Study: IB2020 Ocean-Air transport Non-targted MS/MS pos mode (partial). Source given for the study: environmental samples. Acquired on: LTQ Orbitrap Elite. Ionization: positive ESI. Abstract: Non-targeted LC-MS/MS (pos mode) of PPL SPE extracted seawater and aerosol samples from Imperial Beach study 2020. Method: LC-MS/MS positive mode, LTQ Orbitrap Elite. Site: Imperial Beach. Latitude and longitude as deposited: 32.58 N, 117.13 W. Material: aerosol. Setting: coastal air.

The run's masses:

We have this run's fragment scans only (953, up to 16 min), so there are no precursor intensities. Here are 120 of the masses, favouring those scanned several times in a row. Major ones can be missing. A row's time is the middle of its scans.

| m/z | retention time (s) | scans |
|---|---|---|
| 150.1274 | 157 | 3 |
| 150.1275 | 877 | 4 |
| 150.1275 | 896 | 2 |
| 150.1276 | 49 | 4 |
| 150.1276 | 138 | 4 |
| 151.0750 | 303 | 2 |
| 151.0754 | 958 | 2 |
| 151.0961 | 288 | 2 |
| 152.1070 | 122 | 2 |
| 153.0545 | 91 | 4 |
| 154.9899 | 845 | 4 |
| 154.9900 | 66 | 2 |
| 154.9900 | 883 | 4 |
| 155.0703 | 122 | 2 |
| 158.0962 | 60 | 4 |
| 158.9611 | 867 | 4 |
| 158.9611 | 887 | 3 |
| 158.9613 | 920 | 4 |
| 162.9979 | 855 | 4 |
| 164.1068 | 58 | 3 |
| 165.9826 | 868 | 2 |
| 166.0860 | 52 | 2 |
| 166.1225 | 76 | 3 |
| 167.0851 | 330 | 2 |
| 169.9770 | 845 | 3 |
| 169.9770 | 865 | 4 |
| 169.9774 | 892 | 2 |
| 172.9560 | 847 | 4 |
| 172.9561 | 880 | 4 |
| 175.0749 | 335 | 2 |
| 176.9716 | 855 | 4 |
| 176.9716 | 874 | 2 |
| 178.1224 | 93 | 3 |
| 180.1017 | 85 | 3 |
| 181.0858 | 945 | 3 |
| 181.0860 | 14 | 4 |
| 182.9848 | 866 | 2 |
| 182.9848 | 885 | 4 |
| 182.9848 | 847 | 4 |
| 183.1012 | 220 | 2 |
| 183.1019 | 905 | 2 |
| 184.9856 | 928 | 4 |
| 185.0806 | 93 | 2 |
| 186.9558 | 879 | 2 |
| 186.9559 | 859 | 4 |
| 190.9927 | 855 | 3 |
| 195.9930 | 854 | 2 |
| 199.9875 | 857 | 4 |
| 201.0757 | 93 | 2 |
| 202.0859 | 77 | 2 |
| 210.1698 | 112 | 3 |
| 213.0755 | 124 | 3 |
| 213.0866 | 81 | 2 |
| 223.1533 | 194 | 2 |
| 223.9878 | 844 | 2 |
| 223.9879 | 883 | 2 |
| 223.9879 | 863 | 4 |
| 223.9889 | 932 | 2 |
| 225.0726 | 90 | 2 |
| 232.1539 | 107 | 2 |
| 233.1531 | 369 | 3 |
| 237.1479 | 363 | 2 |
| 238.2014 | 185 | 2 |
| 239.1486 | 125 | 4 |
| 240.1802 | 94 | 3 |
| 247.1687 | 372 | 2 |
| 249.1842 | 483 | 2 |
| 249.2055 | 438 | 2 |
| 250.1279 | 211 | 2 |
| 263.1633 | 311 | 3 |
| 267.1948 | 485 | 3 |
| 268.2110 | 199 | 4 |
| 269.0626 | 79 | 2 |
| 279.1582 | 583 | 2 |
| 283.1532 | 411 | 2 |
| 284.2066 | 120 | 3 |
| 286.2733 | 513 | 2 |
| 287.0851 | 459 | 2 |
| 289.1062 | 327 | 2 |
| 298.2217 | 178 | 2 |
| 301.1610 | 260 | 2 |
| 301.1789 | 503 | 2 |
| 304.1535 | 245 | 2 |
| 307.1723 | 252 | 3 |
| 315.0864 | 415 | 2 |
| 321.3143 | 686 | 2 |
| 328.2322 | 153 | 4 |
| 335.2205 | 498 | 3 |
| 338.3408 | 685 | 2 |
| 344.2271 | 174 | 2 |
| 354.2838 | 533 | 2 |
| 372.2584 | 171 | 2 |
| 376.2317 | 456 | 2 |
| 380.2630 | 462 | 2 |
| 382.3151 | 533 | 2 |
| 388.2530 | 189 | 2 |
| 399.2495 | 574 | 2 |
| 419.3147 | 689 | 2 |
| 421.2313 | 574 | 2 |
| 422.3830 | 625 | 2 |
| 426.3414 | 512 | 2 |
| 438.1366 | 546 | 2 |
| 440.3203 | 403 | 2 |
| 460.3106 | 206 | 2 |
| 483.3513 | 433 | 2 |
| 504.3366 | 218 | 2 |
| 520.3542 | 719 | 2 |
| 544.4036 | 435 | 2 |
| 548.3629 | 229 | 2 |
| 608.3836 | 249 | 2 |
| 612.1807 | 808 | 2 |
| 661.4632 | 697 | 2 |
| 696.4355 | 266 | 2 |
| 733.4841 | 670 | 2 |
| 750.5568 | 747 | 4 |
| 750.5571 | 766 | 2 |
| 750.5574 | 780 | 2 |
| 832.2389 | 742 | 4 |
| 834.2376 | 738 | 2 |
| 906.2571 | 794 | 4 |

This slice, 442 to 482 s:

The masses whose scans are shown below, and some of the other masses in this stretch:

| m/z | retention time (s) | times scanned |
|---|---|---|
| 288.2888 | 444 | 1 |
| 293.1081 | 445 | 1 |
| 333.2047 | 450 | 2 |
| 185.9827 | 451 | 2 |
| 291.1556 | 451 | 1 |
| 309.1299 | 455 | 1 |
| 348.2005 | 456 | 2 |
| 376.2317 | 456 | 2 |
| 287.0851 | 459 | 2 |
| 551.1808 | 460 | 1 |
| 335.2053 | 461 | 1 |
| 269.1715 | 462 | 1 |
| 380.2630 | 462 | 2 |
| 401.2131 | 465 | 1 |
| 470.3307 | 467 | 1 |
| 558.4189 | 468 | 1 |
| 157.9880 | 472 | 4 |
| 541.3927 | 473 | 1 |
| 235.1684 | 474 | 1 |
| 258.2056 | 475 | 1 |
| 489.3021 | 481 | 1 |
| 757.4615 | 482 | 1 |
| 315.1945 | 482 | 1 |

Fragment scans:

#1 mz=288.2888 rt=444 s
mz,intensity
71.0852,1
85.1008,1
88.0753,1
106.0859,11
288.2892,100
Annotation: Composition C17H38NO2+; not identified further. (p = 1.00).
Peak formulas, by exact mass: 71.0852 C5H11+; 85.1008 C6H13+; 288.2892 C17H38NO2+ (precursor)

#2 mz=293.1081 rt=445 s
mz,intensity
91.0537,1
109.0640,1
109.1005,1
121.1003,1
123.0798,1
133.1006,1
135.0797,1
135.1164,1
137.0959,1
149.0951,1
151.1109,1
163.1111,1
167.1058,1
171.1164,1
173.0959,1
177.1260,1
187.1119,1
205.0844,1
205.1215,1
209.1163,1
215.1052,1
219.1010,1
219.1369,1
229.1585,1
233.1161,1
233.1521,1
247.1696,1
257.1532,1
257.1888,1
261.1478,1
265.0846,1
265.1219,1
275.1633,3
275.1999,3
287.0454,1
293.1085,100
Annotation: By mass alone: 109.0640 C7H9O+, 91.0537 C7H7+.

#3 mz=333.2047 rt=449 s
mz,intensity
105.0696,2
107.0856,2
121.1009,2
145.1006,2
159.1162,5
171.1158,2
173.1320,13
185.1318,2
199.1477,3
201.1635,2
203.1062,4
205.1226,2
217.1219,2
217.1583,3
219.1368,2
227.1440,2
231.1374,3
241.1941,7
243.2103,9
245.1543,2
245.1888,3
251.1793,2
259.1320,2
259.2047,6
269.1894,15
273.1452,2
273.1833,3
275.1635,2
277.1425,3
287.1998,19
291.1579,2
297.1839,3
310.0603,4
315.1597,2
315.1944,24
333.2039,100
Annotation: Ion C20H29O4+, likely [M+H]+ of C20H28O4; structure open. (p = 0.94).
Peak formulas, by exact mass: 105.0696 C8H9+; 107.0856 C8H11+; 121.1009 C9H13+; 145.1006 C11H13+; 159.1162 C12H15+; 171.1158 C13H15+; 173.1320 C13H17+; 185.1318 C14H17+; 199.1477 C15H19+; 201.1635 C15H21+; 203.1062 C13H15O2+; 205.1226 C13H17O2+; 217.1219 C14H17O2+; 217.1583 C15H21O+; 219.1368 C14H19O2+; 231.1374 C15H19O2+; 241.1941 C18H25+ loss of C2H4O4; 243.2103 C18H27+ loss of C2H2O4; 245.1888 C17H25O+ loss of C3H4O3; 251.1793 C19H23+; 259.1320 C16H19O3+ loss of C4H10O; 259.2047 C18H27O+ loss of C2H2O3; 269.1894 C19H25O+ loss of CH2O2 + H2O; 273.1833 C18H25O2+ loss of C2H4O2; 275.1635 C17H23O3+ loss of C3H6O; 277.1425 C16H21O4+ loss of C4H8; 287.1998 C19H27O2+ loss of CH2O2; 291.1579 C17H23O4+ loss of C3H6; 297.1839 C20H25O2+ loss of 2 H2O; 315.1944 C20H27O3+ loss of H2O; 333.2039 C20H29O4+ (precursor)

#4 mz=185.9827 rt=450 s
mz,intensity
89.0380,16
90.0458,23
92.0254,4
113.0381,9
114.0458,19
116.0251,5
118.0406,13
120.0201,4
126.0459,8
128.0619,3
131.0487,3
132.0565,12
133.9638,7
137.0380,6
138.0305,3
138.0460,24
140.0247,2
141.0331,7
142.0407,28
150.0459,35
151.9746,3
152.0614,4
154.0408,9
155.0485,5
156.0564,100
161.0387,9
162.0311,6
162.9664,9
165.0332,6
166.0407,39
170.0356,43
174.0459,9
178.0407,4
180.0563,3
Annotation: Reads as inorganic or metal-containing ion. A better scan would help confirm this. (p = 0.78)

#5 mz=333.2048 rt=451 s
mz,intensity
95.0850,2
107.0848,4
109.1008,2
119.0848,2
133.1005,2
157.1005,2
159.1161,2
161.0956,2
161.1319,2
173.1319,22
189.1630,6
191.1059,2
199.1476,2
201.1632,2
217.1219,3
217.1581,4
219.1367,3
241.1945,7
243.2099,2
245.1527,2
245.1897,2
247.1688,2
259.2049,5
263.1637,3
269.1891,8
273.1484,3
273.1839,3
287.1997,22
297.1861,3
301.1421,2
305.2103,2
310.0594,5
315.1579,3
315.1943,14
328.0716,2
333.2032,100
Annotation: Ion C20H29O4+, likely [M+H]+ of C20H28O4; structure open. (p = 0.93).
Peak formulas, by exact mass: 95.0850 C7H11+; 107.0848 C8H11+; 109.1008 C8H13+; 119.0848 C9H11+; 133.1005 C10H13+; 157.1005 C12H13+; 159.1161 C12H15+; 161.0956 C11H13O+; 161.1319 C12H17+; 173.1319 C13H17+; 189.1630 C14H21+; 191.1059 C12H15O2+; 199.1476 C15H19+; 201.1632 C15H21+; 217.1219 C14H17O2+; 217.1581 C15H21O+; 219.1367 C14H19O2+; 241.1945 C18H25+ loss of C2H4O4; 243.2099 C18H27+ loss of C2H2O4; 245.1527 C16H21O2+ loss of C4H8O2; 245.1897 C17H25O+ loss of C3H4O3; 247.1688 C16H23O2+ loss of C4H6O2; 259.2049 C18H27O+ loss of C2H2O3; 263.1637 C16H23O3+ loss of C4H6O; 269.1891 C19H25O+ loss of CH2O2 + H2O; 273.1484 C17H21O3+ loss of C3H8O; 273.1839 C18H25O2+ loss of C2H4O2; 287.1997 C19H27O2+ loss of CH2O2; 305.2103 C19H29O3+ loss of CO; 315.1943 C20H27O3+ loss of H2O; 333.2032 C20H29O4+ (precursor)

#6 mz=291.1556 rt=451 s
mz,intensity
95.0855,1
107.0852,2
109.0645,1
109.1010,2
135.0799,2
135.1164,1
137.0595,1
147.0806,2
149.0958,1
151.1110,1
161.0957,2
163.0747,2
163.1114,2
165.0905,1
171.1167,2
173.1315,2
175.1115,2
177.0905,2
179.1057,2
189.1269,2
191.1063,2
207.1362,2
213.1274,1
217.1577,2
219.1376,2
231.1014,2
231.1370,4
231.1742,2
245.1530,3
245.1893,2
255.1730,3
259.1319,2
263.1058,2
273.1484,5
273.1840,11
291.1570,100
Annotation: Tentative composition C17H23O4+. (p = 0.77).
Peak formulas, by exact mass: 95.0855 C7H11+; 107.0852 C8H11+; 109.0645 C7H9O+; 109.1010 C8H13+; 135.0799 C9H11O+; 135.1164 C10H15+; 137.0595 C8H9O2+; 147.0806 C10H11O+; 149.0958 C10H13O+; 151.1110 C10H15O+; 161.0957 C11H13O+; 163.0747 C10H11O2+; 163.1114 C11H15O+; 165.0905 C10H13O2+; 171.1167 C13H15+; 173.1315 C13H17+; 175.1115 C12H15O+; 177.0905 C11H13O2+; 179.1057 C11H15O2+; 189.1269 C13H17O+; 191.1063 C12H15O2+; 213.1274 C15H17O+ loss of C2H6O3; 217.1577 C15H21O+ loss of C2H2O3; 219.1376 C14H19O2+ loss of C3H4O2; 231.1014 C14H15O3+ loss of C3H8O; 231.1370 C15H19O2+ loss of C2H4O2; 245.1530 C16H21O2+ loss of CH2O2; 259.1319 C16H19O3+ loss of CH4O; 273.1484 C17H21O3+ loss of H2O; 291.1570 C17H23O4+ (precursor)

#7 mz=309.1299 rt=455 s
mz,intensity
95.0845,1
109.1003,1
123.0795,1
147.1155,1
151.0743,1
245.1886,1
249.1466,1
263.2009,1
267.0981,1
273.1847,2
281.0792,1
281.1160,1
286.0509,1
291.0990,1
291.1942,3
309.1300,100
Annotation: Tentative composition C14H22NaO6+. This ion alone may not settle the call.

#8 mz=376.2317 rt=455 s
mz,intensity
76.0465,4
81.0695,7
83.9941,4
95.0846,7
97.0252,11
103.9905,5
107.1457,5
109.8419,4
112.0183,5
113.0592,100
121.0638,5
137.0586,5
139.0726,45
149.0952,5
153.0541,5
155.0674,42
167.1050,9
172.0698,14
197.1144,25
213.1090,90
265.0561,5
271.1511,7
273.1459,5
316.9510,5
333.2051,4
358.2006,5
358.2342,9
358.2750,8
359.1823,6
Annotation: By mass alone: 153.0541 C8H9O3+, 149.0952 C10H13O+, 113.0592 C6H9O2+, 81.0695 C6H9+.

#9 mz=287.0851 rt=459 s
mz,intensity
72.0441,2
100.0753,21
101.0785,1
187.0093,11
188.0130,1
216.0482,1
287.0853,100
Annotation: By mass alone: 100.0753 C5H10NO+, 72.0441 C3H6NO+.

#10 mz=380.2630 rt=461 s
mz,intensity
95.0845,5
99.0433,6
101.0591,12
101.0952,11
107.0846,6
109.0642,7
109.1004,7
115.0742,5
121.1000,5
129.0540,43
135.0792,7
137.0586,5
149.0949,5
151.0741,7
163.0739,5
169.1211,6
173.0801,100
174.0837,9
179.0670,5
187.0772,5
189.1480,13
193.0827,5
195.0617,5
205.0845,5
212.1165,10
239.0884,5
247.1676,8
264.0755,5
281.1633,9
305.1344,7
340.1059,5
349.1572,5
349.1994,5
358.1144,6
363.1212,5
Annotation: Ion C18H38NO7+, likely [M+NH4]+ of C18H34O7; structure open. (p = 0.96).
Peak formulas, by exact mass: 95.0845 C7H11+; 99.0433 C5H7O2+; 101.0591 C5H9O2+; 101.0952 C6H13O+; 107.0846 C8H11+; 109.0642 C7H9O+; 109.1004 C8H13+; 115.0742 C6H11O2+; 121.1000 C9H13+; 129.0540 C6H9O3+; 135.0792 C9H11O+; 137.0586 C8H9O2+; 149.0949 C10H13O+; 151.0741 C9H11O2+; 163.0739 C10H11O2+; 169.1211 C10H17O2+; 173.0801 C8H13O4+; 189.1480 C10H21O3+; 205.0845 C12H13O3+; 247.1676 C16H23O2+
Possible structures for C18H34O7 [M+NH4]+ (probability): 6-[2-[2-(2-hexoxyethoxy)ethoxy]ethoxy]-6-oxohexanoic acid, CCCCCCOCCOCCOCCOC(=O)CCCCC(=O)O (0.10); 6-[1-(1,1-dibutoxyethoxy)ethoxy]-6-oxohexanoic acid, CCCCOC(C)(OCCCC)OC(C)OC(=O)CCCCC(=O)O (0.03); something else (0.87)

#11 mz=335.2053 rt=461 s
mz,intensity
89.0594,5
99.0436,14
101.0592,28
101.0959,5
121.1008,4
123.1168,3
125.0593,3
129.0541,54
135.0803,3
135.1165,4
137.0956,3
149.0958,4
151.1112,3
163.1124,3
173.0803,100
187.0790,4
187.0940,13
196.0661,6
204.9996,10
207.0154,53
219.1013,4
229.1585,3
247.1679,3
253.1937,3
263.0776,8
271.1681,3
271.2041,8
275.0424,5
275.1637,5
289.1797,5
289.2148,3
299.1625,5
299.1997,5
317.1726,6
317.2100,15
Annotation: Tentative composition C16H31O7+. A better scan would help confirm this. (p = 0.73).
Peak formulas, by exact mass: 89.0594 C4H9O2+; 99.0436 C5H7O2+; 101.0592 C5H9O2+; 101.0959 C6H13O+; 129.0541 C6H9O3+; 173.0803 C8H13O4+
Possible structures for C16H30O7 [M+H]+ (probability): 6-[2-[2-(2-butoxyethoxy)ethoxy]ethoxy]-6-oxohexanoic acid, CCCCOCCOCCOCCOC(=O)CCCCC(=O)O (0.27); 6-[2-(4,4-diethoxybutoxy)ethoxy]-6-oxohexanoic acid, CCOC(CCCOCCOC(=O)CCCCC(=O)O)OCC (0.03); something else (0.70)

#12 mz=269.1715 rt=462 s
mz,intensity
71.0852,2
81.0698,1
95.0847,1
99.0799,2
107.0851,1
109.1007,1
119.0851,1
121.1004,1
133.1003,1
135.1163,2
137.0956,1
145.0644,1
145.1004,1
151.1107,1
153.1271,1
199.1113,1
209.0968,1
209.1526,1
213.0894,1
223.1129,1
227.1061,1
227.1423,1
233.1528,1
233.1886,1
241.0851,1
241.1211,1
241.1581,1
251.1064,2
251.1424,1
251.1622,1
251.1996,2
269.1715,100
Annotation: Tentative composition C13H26NaO4+. The call may need more than this one scan.

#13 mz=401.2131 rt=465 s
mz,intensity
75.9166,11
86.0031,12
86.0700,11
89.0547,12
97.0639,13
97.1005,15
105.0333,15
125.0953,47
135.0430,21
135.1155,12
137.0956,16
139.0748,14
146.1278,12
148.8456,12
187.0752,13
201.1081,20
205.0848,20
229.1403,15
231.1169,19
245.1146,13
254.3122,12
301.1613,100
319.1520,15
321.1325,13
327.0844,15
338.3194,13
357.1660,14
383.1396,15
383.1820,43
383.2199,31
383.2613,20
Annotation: By mass alone: 139.0748 C8H11O2+, 137.0956 C9H13O+, 125.0953 C8H13O+, 97.1005 C7H13+.

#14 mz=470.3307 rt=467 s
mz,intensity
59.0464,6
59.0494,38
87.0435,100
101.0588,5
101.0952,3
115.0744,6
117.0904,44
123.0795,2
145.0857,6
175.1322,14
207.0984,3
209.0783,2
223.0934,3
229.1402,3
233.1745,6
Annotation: Ion C22H48NO9+, likely [M+NH4]+ of C22H44O9; structure open. (p = 0.92).
Peak formulas, by exact mass: 59.0494 C3H7O+; 87.0435 C4H7O2+; 101.0588 C5H9O2+; 115.0744 C6H11O2+; 117.0904 C6H13O2+; 145.0857 C7H13O3+; 175.1322 C9H19O3+; 233.1745 C12H25O4+

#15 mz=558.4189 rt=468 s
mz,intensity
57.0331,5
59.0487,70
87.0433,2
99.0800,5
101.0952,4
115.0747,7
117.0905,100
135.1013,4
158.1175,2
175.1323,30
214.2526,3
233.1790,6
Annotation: C27H56O10, seen as [M+NH4]+; assigned to PPG (9), CC(O)COC(C)COC(C)COC(C)COC(C)COC(C)COC(C)COC(C)COC(C)CO. (p = 0.95).
Peak formulas, by exact mass: 57.0331 C3H5O+; 59.0487 C3H7O+; 99.0800 C6H11O+; 115.0747 C6H11O2+; 117.0905 C6H13O2+; 135.1013 C6H15O3+; 175.1323 C9H19O3+
Possible structures for C27H56O10 [M+NH4]+ (probability): PPG (9), CC(O)COC(C)COC(C)COC(C)COC(C)COC(C)COC(C)COC(C)COC(C)CO (0.95); something else (0.05)

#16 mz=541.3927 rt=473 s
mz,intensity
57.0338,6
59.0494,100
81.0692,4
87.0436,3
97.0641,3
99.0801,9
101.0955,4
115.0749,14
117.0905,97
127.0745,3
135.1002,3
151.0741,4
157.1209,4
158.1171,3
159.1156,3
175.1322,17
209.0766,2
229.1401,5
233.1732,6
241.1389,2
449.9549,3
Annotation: Formula C27H56O10, ion [M+H]+. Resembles PPG (9) (CC(O)COC(C)COC(C)COC(C)COC(C)COC(C)COC(C)COC(C)COC(C)CO) but not peak for peak; possibly an isomer.
Peak formulas, by exact mass: 57.0338 C3H5O+; 59.0494 C3H7O+; 99.0801 C6H11O+; 101.0955 C6H13O+; 115.0749 C6H11O2+; 117.0905 C6H13O2+; 175.1322 C9H19O3+; 233.1732 C12H25O4+

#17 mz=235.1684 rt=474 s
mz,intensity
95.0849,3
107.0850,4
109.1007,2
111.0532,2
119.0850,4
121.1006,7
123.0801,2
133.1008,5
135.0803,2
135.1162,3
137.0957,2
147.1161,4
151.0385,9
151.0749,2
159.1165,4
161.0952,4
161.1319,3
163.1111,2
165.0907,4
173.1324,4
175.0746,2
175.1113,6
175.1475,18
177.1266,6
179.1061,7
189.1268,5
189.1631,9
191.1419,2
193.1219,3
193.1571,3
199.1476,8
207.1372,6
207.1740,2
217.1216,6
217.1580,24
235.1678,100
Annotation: Ion C15H23O2+, likely [M+H]+ of C15H22O2; structure open. (p = 0.82).
Peak formulas, by exact mass: 95.0849 C7H11+; 107.0850 C8H11+; 109.1007 C8H13+; 119.0850 C9H11+; 121.1006 C9H13+; 123.0801 C8H11O+; 133.1008 C10H13+; 135.0803 C9H11O+; 135.1162 C10H15+; 137.0957 C9H13O+ loss of C6H10O; 147.1161 C11H15+ loss of C4H8O2; 151.0749 C9H11O2+ loss of C6H12; 159.1165 C12H15+ loss of C3H8O2; 161.0952 C11H13O+ loss of C4H10O; 161.1319 C12H17+ loss of C3H6O2; 163.1111 C11H15O+ loss of C4H8O; 165.0907 C10H13O2+ loss of C5H10; 173.1324 C13H17+ loss of C2H6O2; 175.1113 C12H15O+ loss of C3H8O; 175.1475 C13H19+ loss of C2H4O2; 177.1266 C12H17O+ loss of C3H6O; 179.1061 C11H15O2+ loss of C4H8; 189.1268 C13H17O+ loss of C2H6O; 189.1631 C14H21+ loss of CH2O2; 191.1419 C13H19O+ loss of C2H4O; 193.1219 C12H17O2+ loss of C3H6; 193.1571 C13H21O+ loss of C2H2O; 199.1476 C15H19+ loss of 2 H2O; 207.1372 C13H19O2+ loss of C2H4; 207.1740 C14H23O+ loss of CO; 217.1580 C15H21O+ loss of H2O; 235.1678 C15H23O2+ (precursor)

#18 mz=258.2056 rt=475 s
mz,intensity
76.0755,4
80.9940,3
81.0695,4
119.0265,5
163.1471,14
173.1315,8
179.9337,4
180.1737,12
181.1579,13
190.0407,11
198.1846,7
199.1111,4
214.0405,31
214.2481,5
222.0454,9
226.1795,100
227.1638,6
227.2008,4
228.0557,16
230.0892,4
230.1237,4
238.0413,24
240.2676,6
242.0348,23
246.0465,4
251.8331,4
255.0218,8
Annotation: Ion C14H28NO3+, likely [M+H]+ of C14H27NO3; structure open. A better scan would help confirm this. (p = 0.73).
Peak formulas, by exact mass: 76.0755 C3H10NO+; 81.0695 C6H9+; 163.1471 C12H19+; 173.1315 C13H17+; 180.1737 C12H22N+ loss of C2H6O3; 181.1579 C12H21O+ loss of C2H7NO2; 198.1846 C12H24NO+ loss of C2H4O2; 226.1795 C13H24NO2+ loss of CH4O; 227.1638 C13H23O3+ loss of CH5N

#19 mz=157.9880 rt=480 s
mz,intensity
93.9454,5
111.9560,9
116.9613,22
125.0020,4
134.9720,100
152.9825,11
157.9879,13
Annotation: Reads as inorganic or metal-containing ion. (p = 0.80)

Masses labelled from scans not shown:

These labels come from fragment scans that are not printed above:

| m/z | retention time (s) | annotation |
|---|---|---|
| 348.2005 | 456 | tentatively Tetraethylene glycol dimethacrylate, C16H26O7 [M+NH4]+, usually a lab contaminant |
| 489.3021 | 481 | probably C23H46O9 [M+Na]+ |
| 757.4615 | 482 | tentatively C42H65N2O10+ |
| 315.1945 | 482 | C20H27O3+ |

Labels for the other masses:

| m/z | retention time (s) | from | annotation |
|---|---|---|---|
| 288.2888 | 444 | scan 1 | C17H38NO2+ |
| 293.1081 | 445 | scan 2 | unknown |
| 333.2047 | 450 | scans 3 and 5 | probably C20H28O4 [M+H]+ |
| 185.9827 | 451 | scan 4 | probably an inorganic or metal-containing ion |
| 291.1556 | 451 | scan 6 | tentatively C17H23O4+ |
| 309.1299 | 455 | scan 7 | tentatively C14H22NaO6+ |
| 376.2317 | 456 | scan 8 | unknown |
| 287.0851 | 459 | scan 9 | unknown |
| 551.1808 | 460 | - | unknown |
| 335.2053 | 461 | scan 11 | tentatively C16H31O7+ |
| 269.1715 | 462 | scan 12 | tentatively C13H26NaO4+ |
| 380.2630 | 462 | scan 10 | probably C18H34O7 [M+NH4]+ |
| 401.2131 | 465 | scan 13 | unknown |
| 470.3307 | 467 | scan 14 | probably C22H44O9 [M+NH4]+ |
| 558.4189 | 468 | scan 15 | PPG (9), C27H56O10 [M+NH4]+, usually a lab contaminant |
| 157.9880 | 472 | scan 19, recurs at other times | probably an inorganic or metal-containing ion (perhaps background, or a peak's tail) |
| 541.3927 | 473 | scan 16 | tentatively PPG (9) or an isomer, C27H56O10 [M+H]+, usually a lab contaminant |
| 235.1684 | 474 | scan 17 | probably C15H22O2 [M+H]+ |
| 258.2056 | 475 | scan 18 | probably C14H27NO3 [M+H]+ |